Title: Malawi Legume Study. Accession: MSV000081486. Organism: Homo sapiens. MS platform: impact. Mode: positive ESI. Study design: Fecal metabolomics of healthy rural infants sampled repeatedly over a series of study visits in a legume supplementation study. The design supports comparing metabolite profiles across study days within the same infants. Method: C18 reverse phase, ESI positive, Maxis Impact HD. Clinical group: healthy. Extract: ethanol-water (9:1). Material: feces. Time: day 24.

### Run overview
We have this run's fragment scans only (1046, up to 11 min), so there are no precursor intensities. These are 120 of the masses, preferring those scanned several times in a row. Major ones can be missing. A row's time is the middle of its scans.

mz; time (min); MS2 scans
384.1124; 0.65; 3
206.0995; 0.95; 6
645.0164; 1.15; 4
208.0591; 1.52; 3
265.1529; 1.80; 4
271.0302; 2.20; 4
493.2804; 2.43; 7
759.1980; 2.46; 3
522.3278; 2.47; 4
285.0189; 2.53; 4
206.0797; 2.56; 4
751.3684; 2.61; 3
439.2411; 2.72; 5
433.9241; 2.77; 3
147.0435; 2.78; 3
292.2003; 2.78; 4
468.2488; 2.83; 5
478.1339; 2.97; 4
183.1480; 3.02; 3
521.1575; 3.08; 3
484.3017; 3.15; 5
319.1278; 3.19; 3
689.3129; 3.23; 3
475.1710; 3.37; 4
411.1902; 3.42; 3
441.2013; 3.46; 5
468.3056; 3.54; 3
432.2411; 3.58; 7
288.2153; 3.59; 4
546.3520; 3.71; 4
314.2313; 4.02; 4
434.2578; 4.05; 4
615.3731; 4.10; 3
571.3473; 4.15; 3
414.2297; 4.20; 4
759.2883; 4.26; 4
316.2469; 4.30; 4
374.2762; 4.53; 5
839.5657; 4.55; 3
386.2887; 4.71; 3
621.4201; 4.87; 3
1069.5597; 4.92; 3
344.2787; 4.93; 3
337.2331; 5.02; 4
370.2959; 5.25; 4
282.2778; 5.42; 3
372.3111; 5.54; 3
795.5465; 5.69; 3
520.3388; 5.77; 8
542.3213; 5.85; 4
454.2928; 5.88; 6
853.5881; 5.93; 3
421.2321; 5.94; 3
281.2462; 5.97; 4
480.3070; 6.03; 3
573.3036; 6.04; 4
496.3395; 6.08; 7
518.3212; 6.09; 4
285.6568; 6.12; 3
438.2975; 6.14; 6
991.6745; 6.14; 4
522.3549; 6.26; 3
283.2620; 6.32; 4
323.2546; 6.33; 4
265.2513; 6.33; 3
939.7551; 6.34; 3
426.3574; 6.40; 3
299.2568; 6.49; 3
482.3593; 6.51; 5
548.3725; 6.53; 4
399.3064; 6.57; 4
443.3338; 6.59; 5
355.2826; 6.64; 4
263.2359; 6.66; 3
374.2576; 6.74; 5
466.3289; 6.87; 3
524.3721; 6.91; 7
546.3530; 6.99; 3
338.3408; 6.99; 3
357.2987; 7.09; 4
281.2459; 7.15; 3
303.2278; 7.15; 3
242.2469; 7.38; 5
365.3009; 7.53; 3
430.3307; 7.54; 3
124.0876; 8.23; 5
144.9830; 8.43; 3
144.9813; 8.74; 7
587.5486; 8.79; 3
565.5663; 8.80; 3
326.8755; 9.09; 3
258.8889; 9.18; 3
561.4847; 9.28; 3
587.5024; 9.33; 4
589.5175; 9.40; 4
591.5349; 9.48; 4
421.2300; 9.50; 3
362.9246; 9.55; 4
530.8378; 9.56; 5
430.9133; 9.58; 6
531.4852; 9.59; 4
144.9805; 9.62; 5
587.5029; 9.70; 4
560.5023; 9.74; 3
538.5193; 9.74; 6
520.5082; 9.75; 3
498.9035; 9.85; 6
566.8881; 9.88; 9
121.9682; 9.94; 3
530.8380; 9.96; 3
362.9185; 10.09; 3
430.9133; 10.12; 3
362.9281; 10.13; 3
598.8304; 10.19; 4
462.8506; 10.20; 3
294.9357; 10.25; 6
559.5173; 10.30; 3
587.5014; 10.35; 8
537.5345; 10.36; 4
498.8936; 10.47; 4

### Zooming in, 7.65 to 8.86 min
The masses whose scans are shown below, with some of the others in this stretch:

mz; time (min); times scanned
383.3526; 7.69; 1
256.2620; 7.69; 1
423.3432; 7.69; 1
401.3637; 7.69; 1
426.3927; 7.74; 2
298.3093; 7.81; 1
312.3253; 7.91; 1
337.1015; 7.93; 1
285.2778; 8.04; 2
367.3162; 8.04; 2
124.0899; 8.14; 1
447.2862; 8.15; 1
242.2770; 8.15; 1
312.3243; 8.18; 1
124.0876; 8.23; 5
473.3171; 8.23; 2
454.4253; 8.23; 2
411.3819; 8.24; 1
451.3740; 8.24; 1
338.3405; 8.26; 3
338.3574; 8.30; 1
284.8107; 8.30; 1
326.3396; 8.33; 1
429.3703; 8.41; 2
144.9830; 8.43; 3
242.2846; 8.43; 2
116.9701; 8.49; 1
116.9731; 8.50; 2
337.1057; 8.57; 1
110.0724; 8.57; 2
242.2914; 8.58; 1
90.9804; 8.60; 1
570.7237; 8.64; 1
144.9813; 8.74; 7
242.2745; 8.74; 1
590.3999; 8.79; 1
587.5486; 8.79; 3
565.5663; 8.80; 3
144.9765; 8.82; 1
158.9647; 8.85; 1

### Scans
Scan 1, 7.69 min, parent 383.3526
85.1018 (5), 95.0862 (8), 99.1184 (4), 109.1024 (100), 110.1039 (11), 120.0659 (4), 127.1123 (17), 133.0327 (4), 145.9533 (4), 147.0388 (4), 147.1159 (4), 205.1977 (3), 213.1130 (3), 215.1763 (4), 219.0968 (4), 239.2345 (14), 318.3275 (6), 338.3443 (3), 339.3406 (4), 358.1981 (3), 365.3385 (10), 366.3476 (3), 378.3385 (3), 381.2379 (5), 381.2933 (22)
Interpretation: Likely formula C24H46O3 ([M+H]+, ion C24H47O3+).
Peaks: 85.1018: C6H13+; 95.0862: C7H11+; 109.1024: C8H13+; 127.1123: C8H15O+; 147.1159: C11H15+

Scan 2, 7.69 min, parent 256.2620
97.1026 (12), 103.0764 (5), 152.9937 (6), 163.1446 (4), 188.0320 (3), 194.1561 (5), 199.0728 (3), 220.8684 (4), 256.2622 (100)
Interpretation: The ion is C16H34NO+.

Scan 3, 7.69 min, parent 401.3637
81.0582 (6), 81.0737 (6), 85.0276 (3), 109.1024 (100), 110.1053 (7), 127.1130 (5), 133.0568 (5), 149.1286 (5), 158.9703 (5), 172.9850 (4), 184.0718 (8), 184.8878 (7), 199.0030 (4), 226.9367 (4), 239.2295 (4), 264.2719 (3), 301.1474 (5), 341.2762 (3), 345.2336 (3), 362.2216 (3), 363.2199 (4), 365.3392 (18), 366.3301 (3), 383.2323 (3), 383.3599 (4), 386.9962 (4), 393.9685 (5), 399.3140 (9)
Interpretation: Best ion formula, uncertain: C24H49O4+. This ion alone may not settle the call.
Peaks: 109.1024: C8H13+; 127.1130: C8H15O+; 365.3392: C24H45O2+

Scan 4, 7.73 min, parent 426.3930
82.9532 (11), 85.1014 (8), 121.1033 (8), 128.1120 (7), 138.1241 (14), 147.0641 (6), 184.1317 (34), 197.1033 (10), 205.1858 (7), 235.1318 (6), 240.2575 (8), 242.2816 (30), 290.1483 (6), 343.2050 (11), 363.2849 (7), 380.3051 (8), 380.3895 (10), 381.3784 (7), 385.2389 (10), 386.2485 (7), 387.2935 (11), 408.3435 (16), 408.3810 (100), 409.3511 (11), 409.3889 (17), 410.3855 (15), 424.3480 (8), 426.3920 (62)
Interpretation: Best ion formula, uncertain: C26H52NO3+.

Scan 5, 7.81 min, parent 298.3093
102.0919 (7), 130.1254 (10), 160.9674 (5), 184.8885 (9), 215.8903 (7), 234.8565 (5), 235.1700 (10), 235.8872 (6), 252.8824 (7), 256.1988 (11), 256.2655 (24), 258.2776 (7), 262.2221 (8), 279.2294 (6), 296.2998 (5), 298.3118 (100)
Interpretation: The ion is C19H40NO+.

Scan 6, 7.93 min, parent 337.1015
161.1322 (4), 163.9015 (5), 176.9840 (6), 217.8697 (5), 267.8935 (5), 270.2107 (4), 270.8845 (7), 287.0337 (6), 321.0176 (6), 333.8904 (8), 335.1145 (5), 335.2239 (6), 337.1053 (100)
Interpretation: Best ion formula, uncertain: C18H18NaO5+. This scan alone may not settle the call.

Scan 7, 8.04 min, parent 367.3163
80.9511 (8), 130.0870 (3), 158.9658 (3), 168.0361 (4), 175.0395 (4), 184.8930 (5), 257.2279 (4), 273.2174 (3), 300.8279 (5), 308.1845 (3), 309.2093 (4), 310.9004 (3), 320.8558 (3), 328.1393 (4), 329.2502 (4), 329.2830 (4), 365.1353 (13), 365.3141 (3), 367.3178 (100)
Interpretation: Best ion formula, uncertain: C21H44NaO3+. This scan alone may not settle the call.

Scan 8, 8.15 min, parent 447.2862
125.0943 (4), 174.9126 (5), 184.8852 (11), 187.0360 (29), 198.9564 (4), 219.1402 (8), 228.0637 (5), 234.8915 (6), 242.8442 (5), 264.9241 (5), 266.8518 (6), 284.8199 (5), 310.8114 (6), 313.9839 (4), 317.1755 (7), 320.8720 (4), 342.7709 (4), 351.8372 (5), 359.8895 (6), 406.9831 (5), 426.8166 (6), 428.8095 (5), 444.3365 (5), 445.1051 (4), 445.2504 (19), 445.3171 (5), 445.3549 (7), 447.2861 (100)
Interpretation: Best ion formula, uncertain: C28H40NaO3+. This scan alone may not settle the call.

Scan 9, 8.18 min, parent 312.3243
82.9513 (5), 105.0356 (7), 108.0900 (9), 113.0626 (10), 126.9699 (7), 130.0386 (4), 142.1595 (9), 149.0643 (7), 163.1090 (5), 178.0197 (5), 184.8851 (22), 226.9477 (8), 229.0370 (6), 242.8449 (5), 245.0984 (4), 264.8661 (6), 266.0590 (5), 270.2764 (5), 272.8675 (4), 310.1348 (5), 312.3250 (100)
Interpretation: Best ion formula, uncertain: C20H42NO+. This scan alone may not settle the call.

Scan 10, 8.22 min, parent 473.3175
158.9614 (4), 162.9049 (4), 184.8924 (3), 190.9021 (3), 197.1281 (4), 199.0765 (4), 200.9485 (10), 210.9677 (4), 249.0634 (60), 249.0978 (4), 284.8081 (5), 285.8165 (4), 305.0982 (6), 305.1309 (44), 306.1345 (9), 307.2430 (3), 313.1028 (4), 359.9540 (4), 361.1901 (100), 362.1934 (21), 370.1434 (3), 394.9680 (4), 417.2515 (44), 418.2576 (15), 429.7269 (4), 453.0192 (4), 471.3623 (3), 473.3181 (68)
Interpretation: Best ion formula, uncertain: C29H46O3P+. This scan alone may not settle the call.

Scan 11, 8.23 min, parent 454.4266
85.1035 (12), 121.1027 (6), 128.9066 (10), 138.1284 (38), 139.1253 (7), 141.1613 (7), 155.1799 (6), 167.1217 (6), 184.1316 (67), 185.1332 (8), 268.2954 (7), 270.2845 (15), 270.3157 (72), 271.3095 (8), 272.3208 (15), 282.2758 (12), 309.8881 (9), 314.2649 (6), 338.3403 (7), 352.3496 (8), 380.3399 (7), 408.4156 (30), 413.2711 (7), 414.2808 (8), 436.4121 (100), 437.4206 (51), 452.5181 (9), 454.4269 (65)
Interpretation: The ion is C28H56NO3+. This scan alone may not settle the call.
Candidates for C28H55NO3 [M+H]+, with the chance of each: 10-(octadecylamino)-10-oxodecanoic acid, CCCCCCCCCCCCCCCCCCNC(=O)CCCCCCCCC(=O)O, p=0.12; something else, p=0.88
Peaks: 138.1284: C9H16N+; 155.1799: C11H23+; 270.3157: C18H40N+; 338.3403: C22H44NO+; 436.4121: C28H54NO2+; 454.4269: C28H56NO3+ precursor

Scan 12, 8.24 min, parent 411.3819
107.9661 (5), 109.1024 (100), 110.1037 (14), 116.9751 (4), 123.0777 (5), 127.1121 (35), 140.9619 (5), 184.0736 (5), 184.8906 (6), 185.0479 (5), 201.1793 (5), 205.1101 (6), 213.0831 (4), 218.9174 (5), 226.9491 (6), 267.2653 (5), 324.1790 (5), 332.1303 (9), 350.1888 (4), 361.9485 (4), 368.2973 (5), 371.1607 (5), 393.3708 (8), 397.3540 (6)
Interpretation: The ion is C26H51O3+. This scan alone may not settle the call.

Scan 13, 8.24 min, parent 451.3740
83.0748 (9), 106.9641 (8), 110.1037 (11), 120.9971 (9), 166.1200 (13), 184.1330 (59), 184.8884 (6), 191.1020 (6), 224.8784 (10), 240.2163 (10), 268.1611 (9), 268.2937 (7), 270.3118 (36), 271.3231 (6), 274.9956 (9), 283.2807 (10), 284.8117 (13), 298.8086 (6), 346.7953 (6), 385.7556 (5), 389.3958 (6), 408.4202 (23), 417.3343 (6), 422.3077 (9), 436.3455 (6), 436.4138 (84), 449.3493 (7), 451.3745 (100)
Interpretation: The ion is C26H52NaO4+. This ion alone may not settle the call. Some main peaks are unassigned, so the spectrum may be mixed.

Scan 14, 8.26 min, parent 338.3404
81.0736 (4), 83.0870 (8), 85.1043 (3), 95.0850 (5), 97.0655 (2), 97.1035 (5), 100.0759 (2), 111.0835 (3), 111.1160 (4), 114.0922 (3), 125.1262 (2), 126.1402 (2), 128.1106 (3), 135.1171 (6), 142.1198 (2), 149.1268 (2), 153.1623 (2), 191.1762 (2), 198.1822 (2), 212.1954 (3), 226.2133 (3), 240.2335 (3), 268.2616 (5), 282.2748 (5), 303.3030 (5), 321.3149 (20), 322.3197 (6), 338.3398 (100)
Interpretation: The ion is C22H44NO+. This scan alone may not settle the call.

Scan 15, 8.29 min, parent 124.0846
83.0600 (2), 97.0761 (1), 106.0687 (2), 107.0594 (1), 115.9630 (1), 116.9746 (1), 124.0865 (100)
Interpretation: The ion is C6H10N3+.

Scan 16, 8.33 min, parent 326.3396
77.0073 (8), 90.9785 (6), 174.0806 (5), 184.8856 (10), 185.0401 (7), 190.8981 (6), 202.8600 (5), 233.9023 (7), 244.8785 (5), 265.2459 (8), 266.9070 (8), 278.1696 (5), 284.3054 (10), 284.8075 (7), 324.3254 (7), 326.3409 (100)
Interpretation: Best ion formula, uncertain: C21H44NO+. This scan alone may not settle the call.

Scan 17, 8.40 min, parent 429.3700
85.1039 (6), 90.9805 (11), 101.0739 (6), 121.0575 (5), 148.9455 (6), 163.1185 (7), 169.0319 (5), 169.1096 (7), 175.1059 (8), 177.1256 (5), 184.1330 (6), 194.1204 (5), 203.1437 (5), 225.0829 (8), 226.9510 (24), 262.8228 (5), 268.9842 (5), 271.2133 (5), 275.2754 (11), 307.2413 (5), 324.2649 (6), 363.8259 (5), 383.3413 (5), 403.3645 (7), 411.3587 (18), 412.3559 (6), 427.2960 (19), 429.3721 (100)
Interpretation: Best ion formula, uncertain: C29H49O2+.

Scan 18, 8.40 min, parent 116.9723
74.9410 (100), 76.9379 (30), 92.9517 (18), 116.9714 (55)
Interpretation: Likely inorganic or metal-containing ion.

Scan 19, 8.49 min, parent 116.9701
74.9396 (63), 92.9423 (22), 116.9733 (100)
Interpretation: Likely inorganic or metal-containing ion. This scan alone may not settle the call.

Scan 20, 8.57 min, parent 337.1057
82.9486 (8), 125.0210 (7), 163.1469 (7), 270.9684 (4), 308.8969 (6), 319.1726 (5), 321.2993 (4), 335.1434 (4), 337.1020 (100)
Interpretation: Best ion formula, uncertain: C18H18NaO5+. This scan alone may not settle the call.

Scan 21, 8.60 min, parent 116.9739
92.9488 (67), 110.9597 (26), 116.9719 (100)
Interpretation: Likely inorganic or metal-containing ion. This scan alone may not settle the call.

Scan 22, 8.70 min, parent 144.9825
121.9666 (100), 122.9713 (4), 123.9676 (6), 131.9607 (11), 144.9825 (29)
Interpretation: Likely inorganic or metal-containing ion.

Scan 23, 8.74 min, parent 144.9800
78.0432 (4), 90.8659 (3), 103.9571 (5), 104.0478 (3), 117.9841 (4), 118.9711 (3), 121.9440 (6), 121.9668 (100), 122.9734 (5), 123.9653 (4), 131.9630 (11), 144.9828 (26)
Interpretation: Likely inorganic or metal-containing ion.

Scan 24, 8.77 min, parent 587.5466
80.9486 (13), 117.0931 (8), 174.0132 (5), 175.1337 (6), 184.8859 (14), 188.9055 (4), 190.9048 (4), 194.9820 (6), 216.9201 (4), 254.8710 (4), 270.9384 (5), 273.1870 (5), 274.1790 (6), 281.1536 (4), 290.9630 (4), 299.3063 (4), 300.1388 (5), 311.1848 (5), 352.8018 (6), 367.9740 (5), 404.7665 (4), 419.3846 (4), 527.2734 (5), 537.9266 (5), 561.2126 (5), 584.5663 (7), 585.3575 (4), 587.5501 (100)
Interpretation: Best ion formula, uncertain: C36H72N2NaO2+. This ion alone may not settle the call.

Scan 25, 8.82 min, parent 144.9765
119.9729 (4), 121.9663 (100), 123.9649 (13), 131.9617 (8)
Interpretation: Likely inorganic or metal-containing ion. This scan alone may not settle the call.

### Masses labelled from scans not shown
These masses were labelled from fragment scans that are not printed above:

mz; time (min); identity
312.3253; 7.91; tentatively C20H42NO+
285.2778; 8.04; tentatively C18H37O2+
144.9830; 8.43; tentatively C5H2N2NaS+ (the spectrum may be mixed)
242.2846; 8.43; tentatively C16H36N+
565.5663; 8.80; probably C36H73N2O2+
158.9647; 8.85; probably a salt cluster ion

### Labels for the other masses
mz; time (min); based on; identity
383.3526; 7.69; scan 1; probably C24H46O3 [M+H]+
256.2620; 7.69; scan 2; probably C16H34NO+
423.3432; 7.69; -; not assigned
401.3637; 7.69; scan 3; tentatively C24H49O4+
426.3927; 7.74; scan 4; tentatively C26H52NO3+
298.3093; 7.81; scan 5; probably C19H40NO+
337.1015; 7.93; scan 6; tentatively C18H18NaO5+
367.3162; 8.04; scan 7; tentatively C21H44NaO3+
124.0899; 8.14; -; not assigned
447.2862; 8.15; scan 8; tentatively C28H40NaO3+
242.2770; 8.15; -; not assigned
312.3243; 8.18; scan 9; tentatively C20H42NO+
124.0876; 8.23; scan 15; probably C6H10N3+
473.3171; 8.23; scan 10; tentatively C29H46O3P+
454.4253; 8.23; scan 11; probably C28H56NO3+
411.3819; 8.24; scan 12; probably C26H51O3+
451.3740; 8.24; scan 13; probably C26H52NaO4+ (the spectrum may be mixed)
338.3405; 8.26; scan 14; probably C22H44NO+
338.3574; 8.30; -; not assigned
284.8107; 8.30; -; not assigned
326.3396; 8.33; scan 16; tentatively C21H44NO+
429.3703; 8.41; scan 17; tentatively C29H49O2+
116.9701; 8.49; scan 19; probably an inorganic or metal-containing ion
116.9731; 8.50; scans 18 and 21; probably an inorganic or metal-containing ion
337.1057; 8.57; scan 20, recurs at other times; tentatively C18H18NaO5+ (perhaps background, or a peak's tail)
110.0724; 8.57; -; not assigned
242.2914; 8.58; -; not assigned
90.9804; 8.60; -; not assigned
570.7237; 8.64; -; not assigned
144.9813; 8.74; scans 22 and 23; probably an inorganic or metal-containing ion
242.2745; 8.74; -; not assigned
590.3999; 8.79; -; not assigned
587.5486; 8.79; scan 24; tentatively C36H72N2NaO2+
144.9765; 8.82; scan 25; probably an inorganic or metal-containing ion